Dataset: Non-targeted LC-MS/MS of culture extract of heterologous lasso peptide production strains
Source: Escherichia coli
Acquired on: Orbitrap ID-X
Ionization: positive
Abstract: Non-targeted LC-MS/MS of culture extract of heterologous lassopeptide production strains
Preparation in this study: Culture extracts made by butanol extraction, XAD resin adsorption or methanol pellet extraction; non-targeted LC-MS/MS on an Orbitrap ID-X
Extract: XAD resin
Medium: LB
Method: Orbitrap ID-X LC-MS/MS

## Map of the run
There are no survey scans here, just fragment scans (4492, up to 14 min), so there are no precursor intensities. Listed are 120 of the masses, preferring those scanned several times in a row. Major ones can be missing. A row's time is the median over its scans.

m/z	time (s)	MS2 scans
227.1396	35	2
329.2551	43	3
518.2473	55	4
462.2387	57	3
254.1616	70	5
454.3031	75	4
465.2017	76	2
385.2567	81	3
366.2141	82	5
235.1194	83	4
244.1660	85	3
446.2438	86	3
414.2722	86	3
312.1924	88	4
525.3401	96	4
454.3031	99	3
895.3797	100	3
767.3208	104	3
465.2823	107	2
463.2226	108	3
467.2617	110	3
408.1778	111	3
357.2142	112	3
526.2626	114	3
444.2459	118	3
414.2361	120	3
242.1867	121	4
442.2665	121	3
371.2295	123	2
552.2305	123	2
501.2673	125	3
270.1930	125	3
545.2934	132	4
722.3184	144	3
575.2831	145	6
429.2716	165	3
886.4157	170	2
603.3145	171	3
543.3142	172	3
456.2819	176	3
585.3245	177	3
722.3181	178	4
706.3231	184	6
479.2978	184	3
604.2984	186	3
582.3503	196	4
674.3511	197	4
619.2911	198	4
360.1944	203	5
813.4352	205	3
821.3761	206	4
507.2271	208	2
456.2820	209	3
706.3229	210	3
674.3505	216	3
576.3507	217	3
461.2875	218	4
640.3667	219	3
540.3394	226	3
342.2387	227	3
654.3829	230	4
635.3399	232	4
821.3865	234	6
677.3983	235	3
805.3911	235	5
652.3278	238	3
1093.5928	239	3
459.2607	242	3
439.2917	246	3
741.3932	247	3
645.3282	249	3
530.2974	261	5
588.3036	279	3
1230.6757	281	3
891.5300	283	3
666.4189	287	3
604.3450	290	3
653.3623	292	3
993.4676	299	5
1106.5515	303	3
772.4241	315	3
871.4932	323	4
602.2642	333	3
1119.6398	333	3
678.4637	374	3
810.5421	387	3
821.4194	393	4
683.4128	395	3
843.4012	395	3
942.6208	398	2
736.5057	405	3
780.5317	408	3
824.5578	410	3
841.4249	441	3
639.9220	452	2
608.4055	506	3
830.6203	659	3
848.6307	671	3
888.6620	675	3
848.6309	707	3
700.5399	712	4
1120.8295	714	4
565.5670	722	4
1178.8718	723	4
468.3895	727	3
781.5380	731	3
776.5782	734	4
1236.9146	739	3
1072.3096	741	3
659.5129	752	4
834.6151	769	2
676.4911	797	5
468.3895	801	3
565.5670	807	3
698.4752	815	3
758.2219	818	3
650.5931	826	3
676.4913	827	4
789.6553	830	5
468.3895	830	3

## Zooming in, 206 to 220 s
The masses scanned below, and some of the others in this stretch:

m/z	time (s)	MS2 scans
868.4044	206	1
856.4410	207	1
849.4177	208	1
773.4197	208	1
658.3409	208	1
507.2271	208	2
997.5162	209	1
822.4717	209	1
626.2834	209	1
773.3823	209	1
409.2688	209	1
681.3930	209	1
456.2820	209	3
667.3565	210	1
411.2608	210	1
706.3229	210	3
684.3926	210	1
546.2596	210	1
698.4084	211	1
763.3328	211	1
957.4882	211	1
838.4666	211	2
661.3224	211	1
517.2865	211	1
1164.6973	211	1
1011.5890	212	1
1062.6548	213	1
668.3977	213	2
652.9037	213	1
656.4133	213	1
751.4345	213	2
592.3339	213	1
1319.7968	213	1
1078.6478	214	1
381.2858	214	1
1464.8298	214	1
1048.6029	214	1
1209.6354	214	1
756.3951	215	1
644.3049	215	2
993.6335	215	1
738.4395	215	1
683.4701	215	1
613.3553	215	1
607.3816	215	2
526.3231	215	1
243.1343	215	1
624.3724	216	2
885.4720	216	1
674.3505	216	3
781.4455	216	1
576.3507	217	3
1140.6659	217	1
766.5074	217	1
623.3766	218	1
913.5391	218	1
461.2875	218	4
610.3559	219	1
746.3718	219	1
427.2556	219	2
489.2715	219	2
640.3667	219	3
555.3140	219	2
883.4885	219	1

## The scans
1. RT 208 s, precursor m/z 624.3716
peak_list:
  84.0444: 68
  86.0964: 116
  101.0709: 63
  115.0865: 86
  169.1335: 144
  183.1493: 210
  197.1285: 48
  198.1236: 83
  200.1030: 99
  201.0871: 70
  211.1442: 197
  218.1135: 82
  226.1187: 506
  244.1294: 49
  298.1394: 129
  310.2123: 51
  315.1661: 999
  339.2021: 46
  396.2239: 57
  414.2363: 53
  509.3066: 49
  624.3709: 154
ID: Likely formula C29H49N7O8 ([M+H]+, ion C29H50N7O8+).
Peak assignments:
624.3709 = C29H50N7O8+ precursor
509.3066 = C24H41N6O6+ (C5H9NO2 lost)
396.2239 = C18H30N5O5+
315.1661 = C13H23N4O5+
310.2123 = C16H28N3O3+
298.1394 = C13H20N3O5+
244.1294 = C10H18N3O4+
226.1187 = C10H16N3O3+
218.1135 = C8H16N3O4+
211.1442 = C11H19N2O2+
201.0871 = C8H13N2O4+
200.1030 = C8H14N3O3+
198.1236 = C9H16N3O2+
197.1285 = C10H17N2O2+
183.1493 = C10H19N2O+
169.1335 = C9H17N2O+
115.0865 = C5H11N2O+
101.0709 = C4H9N2O+
86.0964 = C5H12N+
84.0444 = C4H6NO+

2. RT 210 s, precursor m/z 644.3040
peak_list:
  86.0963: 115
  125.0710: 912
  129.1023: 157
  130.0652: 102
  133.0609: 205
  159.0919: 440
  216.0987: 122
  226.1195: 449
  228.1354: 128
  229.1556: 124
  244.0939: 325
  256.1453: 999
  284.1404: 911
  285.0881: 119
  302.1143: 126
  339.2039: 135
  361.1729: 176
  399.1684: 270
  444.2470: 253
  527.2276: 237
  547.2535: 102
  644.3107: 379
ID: Likely formula C30H41N7O9 ([M+H]+, ion C30H42N7O9+). Class: Polypeptides.
Peak assignments:
644.3107 = C30H42N7O9+ precursor
399.1684 = C22H25NO6+•
256.1453 = C15H18N3O+
244.0939 = C10H10N7O+
229.1556 = C11H21N2O3+
159.0919 = C10H11N2+
133.0609 = C4H9N2O3+
130.0652 = C9H8N+
129.1023 = C6H13N2O+
125.0710 = C6H9N2O+
86.0963 = C5H12N+
Structure candidates for C30H41N7O9 [M+H]+, most likely first:
0.20 CC(C)C(NC(=O)C(CCC(N)=O)NC(=O)C(CC(=O)O)NC(=O)C(Cc1c[nH]c2ccccc12)NC(=O)C1CCCN1)C(=O)O (in silico)
0.80 none of these

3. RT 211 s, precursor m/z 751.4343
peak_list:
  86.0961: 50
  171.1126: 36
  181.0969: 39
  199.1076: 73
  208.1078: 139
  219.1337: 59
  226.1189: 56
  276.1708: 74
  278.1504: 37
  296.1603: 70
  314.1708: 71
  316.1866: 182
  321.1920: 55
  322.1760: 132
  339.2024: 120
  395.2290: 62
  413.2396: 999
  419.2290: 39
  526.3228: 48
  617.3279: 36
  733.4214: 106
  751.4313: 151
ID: Losses from the precursor: H2O to 733.4214. Ranked ion formulas (unconfirmed): C34H63N4O14+ 0.14.

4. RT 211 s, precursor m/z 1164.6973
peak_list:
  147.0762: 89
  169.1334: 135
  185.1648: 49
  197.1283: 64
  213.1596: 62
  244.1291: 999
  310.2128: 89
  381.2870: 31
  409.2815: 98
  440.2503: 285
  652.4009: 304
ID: Small ions: 169.1334 C9H17N2O+, 147.0762 C5H11N2O3+.

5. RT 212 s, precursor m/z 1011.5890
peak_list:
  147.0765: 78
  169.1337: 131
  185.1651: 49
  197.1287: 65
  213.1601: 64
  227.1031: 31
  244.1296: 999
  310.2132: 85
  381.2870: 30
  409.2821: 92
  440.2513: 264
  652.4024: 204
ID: Small ions: 169.1337 C9H17N2O+, 147.0765 C5H11N2O3+.

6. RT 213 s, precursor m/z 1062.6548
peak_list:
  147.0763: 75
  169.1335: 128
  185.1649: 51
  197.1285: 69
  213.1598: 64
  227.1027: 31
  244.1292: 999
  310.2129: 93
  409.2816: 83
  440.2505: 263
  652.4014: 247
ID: Small ions: 169.1335 C9H17N2O+, 147.0763 C5H11N2O3+.

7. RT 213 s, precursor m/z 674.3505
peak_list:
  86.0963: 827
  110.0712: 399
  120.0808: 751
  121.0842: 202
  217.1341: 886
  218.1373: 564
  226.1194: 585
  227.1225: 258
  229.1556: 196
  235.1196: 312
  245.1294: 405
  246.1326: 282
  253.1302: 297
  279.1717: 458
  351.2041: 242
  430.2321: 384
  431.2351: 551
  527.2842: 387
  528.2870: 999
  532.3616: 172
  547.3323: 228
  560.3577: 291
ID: The ion is C32H48N7O9+. Class: Polypeptides.
Peak assignments:
253.1302 = C11H17N4O3+
245.1294 = C14H17N2O2+
235.1196 = C11H15N4O2+
229.1556 = C11H21N2O3+
226.1194 = C10H16N3O3+
217.1341 = C13H17N2O+
120.0808 = C8H10N+
110.0712 = C5H8N3+
86.0963 = C5H12N+

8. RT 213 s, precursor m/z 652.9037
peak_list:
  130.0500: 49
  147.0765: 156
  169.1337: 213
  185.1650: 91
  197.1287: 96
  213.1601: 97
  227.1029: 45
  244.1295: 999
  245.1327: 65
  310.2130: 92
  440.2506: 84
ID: Small ions: 169.1337 C9H17N2O+, 147.0765 C5H11N2O3+.

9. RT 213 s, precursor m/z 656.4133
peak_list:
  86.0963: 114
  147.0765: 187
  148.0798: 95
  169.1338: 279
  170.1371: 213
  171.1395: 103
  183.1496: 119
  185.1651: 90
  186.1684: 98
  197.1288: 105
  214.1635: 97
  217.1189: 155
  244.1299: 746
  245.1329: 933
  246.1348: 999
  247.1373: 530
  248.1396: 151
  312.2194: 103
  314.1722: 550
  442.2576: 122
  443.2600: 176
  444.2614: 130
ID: Small ions: 169.1338 C9H17N2O+, 147.0765 C5H11N2O3+, 86.0963 C5H12N+.

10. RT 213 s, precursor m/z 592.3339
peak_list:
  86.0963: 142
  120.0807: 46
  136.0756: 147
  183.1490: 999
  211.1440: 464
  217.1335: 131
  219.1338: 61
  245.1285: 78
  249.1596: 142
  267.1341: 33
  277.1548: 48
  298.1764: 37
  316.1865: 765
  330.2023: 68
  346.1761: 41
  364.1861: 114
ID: Likely formula C29H45N5O8 ([M+H]+, ion C29H46N5O8+). A better scan would help confirm this.
Peak assignments:
364.1861 = C18H26N3O5+
346.1761 = C18H24N3O4+
330.2023 = C15H28N3O5+
316.1865 = C14H26N3O5+
277.1548 = C15H21N2O3+
249.1596 = C14H21N2O2+
245.1285 = C14H17N2O2+
219.1338 = C9H19N2O4+
217.1335 = C13H17N2O+
211.1440 = C11H19N2O2+
183.1490 = C10H19N2O+
136.0756 = C8H10NO+
120.0807 = C8H10N+
86.0963 = C5H12N+

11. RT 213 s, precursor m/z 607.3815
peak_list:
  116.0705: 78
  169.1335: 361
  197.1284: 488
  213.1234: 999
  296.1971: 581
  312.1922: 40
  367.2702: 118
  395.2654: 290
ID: Tentatively CC(C)C(NC(=O)C1CCCN1)C(=O)NC(C(=O)NC(C(=O)N1CCCC1C(=O)N1CCCC1C(=O)O)C(C)C)C(C)C or a related isomer (C30H50N6O7, [M+H]+). Class: Polypeptides.
Peak assignments:
395.2654 = C20H35N4O4+
296.1971 = C15H26N3O3+
213.1234 = C10H17N2O3+
197.1284 = C10H17N2O2+
169.1335 = C9H17N2O+
116.0705 = C5H10NO2+

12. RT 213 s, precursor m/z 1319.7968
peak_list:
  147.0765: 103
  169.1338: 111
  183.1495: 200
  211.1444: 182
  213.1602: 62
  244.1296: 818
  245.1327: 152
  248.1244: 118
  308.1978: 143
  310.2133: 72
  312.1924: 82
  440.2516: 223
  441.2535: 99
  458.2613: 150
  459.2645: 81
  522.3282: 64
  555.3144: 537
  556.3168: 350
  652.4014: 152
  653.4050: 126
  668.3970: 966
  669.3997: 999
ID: Small ions: 169.1338 C9H17N2O+, 147.0765 C5H11N2O3+.

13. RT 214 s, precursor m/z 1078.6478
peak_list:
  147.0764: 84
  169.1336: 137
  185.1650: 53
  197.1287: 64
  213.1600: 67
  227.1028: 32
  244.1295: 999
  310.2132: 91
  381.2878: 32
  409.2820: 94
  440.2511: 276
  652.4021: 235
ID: Small ions: 169.1336 C9H17N2O+, 147.0764 C5H11N2O3+.

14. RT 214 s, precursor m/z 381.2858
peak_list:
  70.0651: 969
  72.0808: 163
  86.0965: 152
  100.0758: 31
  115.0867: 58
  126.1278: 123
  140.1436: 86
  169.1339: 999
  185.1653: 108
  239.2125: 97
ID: Small ions: 169.1339 C9H17N2O+, 140.1436 C9H18N+, 126.1278 C8H16N+, 115.0867 C5H11N2O+, 86.0965 C5H12N+, 72.0808 C4H10N+, 70.0651 C4H8N+. Commonly read as 86.0965 (leucine or isoleucine immonium), 70.0651 (proline immonium), though other structures fit. Ranked ion formulas (unconfirmed): C20H37N4O3+ 0.23.

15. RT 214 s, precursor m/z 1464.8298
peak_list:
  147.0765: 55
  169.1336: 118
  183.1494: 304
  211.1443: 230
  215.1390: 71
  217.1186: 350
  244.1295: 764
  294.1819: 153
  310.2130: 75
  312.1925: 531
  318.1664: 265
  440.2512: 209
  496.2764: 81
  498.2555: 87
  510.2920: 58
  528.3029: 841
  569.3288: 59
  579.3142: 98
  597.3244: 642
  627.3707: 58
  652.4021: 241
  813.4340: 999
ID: Small ions: 169.1336 C9H17N2O+, 147.0765 C5H11N2O3+.

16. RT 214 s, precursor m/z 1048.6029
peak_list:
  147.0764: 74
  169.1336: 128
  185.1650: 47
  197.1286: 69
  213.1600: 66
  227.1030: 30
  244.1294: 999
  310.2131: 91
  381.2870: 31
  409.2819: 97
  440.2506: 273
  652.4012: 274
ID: Small ions: 169.1336 C9H17N2O+, 147.0764 C5H11N2O3+.

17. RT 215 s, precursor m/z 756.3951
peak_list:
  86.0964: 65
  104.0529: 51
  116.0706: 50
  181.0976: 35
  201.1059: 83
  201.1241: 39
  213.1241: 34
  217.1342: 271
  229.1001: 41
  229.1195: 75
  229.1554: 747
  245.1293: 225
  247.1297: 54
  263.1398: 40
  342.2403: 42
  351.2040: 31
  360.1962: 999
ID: Best ion formula, uncertain: C37H54N7O10+. A better scan would help confirm this.
Peak assignments:
342.2403 = C18H28N7+
245.1293 = C14H17N2O2+
229.1554 = C11H21N2O3+
229.1195 = C11H13N6+
217.1342 = C13H17N2O+
116.0706 = C5H10NO2+
86.0964 = C5H12N+

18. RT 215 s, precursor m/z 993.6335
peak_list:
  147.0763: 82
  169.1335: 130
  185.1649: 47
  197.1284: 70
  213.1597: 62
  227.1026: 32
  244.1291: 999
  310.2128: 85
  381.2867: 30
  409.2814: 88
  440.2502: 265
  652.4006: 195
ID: Small ions: 169.1335 C9H17N2O+, 147.0763 C5H11N2O3+.

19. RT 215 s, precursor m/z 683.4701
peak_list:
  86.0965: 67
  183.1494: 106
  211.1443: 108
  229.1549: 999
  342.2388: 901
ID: Best ion formula, uncertain: C34H63N6O8+.
Peak assignments:
342.2388 = C17H32N3O4+
229.1549 = C11H21N2O3+
211.1443 = C11H19N2O2+
183.1494 = C10H19N2O+
86.0965 = C5H12N+

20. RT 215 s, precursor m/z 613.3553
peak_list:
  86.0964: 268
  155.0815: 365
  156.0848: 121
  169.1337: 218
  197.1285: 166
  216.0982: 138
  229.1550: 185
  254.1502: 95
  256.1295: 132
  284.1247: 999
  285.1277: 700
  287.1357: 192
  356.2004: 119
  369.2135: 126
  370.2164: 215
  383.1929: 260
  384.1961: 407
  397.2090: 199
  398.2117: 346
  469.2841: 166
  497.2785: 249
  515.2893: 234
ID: Likely formula C28H48N6O9 ([M+H]+, ion C28H49N6O9+). A better scan would help confirm this.
Peak assignments:
397.2090 = C18H29N4O6+
383.1929 = C17H27N4O6+
369.2135 = C17H29N4O5+
287.1357 = C11H19N4O5+
285.1277 = C21H17O+
284.1247 = C12H18N3O5+
256.1295 = C11H18N3O4+
254.1502 = C12H20N3O3+
229.1550 = C11H21N2O3+
216.0982 = C8H14N3O4+
197.1285 = C10H17N2O2+
169.1337 = C9H17N2O+
155.0815 = C7H11N2O2+
86.0964 = C5H12N+

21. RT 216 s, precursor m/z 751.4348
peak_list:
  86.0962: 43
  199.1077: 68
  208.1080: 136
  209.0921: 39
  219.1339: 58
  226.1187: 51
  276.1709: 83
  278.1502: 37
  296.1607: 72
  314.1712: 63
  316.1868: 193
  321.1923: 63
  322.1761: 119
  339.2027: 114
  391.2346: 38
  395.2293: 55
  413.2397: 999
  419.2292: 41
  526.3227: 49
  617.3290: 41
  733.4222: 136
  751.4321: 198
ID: Losses from the precursor: H2O to 733.4222. Ranked ion formulas (unconfirmed): C34H63N4O14+ 0.18.

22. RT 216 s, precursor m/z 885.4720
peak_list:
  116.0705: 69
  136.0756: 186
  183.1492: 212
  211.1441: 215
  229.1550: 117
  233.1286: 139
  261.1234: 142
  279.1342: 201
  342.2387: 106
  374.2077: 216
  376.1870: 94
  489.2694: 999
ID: Small ions: 136.0756 C8H10NO+, 116.0705 C5H10NO2+. Commonly read as 136.0756 (tyrosine immonium), though other structures fit.

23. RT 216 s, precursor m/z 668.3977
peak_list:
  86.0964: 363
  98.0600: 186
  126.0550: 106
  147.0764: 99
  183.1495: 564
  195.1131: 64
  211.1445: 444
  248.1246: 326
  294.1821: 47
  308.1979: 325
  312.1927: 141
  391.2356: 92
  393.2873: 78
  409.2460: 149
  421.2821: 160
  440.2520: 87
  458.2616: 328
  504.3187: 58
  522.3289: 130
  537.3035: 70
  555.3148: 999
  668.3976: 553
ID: Tentatively CCC(C)C(N)C(=O)N1CCCC1C(=O)N1CCCC1C(=O)NC(CC(C)C)C(=O)NC(C(=O)NC(CCC(N)=O)C(=O)O)C(C)O or a related isomer (C31H53N7O9, [M+H]+). Class: Polypeptides.
Peak assignments:
668.3976 = C31H54N7O9+ precursor
555.3148 = C25H43N6O8+ (C6H11NO lost)
522.3289 = C26H44N5O6+ (C5H10N2O3 lost)
458.2616 = C20H36N5O7+
294.1821 = C15H24N3O3+
211.1445 = C11H19N2O2+
195.1131 = C10H15N2O2+
183.1495 = C10H19N2O+
147.0764 = C5H11N2O3+
126.0550 = C6H8NO2+
98.0600 = C5H8NO+
86.0964 = C5H12N+
Structure candidates for C31H53N7O9 [M+H]+, most likely first:
0.24 CCC(C)C(N)C(=O)N1CCCC1C(=O)N1CCCC1C(=O)NC(CC(C)C)C(=O)NC(C(=O)NC(CCC(N)=O)C(=O)O)C(C)O
0.76 none of these

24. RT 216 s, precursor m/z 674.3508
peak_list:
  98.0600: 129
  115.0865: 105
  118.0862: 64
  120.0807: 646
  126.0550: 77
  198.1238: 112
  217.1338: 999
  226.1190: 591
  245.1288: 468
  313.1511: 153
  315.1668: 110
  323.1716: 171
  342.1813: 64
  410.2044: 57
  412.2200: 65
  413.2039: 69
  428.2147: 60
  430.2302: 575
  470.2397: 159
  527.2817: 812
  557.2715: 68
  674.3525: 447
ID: [M+H]+ of C32H47N7O9; probably CC(C)C(NC(=O)C(CO)NC(=O)C(CCC(N)=O)NC(=O)C1CCCN1C(=O)C1CCCN1C(=O)C(N)Cc1ccccc1)C(=O)O or a near isomer. Class: Polypeptides.
Peak assignments:
674.3525 = C32H48N7O9+ precursor
557.2715 = C27H37N6O7+ (C5H11NO2 lost)
527.2817 = C23H39N6O8+ (C9H9NO lost)
430.2302 = C18H32N5O7+
428.2147 = C18H30N5O7+
413.2039 = C18H29N4O7+
412.2200 = C18H30N5O6+
410.2044 = C18H28N5O6+
342.1813 = C19H24N3O3+
323.1716 = C15H23N4O4+
315.1668 = C13H23N4O5+
313.1511 = C13H21N4O5+
245.1288 = C14H17N2O2+
226.1190 = C10H16N3O3+
217.1338 = C13H17N2O+
198.1238 = C9H16N3O2+
126.0550 = C6H8NO2+
120.0807 = C8H10N+
118.0862 = C5H12NO2+
115.0865 = C5H11N2O+
98.0600 = C5H8NO+

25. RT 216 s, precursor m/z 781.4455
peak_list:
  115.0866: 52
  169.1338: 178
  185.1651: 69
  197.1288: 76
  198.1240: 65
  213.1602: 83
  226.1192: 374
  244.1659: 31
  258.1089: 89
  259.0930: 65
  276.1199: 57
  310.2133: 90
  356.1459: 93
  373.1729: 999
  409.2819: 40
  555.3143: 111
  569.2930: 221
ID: Small ions: 169.1338 C9H17N2O+, 115.0866 C5H11N2O+.

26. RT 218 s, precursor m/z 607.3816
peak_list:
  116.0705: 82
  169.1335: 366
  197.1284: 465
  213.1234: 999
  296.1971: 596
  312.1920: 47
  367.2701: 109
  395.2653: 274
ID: Tentatively CC(C)C(NC(=O)C1CCCN1)C(=O)NC(C(=O)NC(C(=O)N1CCCC1C(=O)N1CCCC1C(=O)O)C(C)C)C(C)C or a related isomer (C30H50N6O7, [M+H]+). Class: Polypeptides.
Peak assignments:
395.2653 = C20H35N4O4+
312.1920 = C15H26N3O4+
296.1971 = C15H26N3O3+
213.1234 = C10H17N2O3+
197.1284 = C10H17N2O2+
169.1335 = C9H17N2O+
116.0705 = C5H10NO2+

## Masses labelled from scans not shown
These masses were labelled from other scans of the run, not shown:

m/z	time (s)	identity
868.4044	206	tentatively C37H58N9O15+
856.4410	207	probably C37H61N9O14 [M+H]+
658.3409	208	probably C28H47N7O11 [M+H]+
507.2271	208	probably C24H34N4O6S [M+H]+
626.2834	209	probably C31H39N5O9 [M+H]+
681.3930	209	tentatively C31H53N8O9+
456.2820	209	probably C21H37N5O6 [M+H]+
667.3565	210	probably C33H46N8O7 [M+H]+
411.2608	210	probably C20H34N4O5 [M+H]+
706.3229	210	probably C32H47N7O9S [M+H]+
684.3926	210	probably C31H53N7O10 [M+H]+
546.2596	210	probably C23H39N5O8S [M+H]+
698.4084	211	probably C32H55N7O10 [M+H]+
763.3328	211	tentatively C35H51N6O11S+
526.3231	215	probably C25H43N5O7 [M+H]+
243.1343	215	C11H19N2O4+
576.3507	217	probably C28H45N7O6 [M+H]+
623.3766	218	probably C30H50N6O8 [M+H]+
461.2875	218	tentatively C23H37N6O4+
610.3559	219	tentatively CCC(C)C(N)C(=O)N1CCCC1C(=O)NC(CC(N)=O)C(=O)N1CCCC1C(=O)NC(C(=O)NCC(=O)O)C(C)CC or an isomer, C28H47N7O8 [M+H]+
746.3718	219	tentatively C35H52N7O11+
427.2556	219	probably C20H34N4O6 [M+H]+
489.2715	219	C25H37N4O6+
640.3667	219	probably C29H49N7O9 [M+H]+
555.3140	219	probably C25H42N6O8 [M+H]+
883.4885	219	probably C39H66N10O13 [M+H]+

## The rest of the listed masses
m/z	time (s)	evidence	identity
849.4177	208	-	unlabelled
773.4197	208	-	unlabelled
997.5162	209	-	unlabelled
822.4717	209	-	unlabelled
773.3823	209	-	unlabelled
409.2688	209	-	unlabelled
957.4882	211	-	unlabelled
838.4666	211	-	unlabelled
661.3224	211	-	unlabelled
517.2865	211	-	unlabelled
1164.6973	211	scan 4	unlabelled
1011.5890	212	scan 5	unlabelled
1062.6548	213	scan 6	unlabelled
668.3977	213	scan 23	tentatively CCC(C)C(N)C(=O)N1CCCC1C(=O)N1CCCC1C(=O)NC(CC(C)C)C(=O)NC(C(=O)NC(CCC(N)=O)C(=O)O)C(C)O or an isomer, C31H53N7O9 [M+H]+
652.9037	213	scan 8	unlabelled
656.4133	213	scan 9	unlabelled
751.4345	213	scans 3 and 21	unlabelled
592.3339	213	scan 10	probably C29H45N5O8 [M+H]+
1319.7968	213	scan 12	unlabelled
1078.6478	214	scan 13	unlabelled
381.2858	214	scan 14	unlabelled
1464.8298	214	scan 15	unlabelled
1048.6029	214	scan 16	unlabelled
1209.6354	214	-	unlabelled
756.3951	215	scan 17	tentatively C37H54N7O10+
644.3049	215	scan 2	probably C30H41N7O9 [M+H]+
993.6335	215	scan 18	unlabelled
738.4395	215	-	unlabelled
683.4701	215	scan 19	tentatively C34H63N6O8+
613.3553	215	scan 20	probably C28H48N6O9 [M+H]+
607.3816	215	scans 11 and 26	tentatively CC(C)C(NC(=O)C1CCCN1)C(=O)NC(C(=O)NC(C(=O)N1CCCC1C(=O)N1CCCC1C(=O)O)C(C)C)C(C)C or an isomer, C30H50N6O7 [M+H]+
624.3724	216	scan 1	probably C29H49N7O8 [M+H]+
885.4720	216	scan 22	unlabelled
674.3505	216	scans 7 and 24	likely CC(C)C(NC(=O)C(CO)NC(=O)C(CCC(N)=O)NC(=O)C1CCCN1C(=O)C1CCCN1C(=O)C(N)Cc1ccccc1)C(=O)O or an isomer, C32H47N7O9 [M+H]+
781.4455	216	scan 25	unlabelled
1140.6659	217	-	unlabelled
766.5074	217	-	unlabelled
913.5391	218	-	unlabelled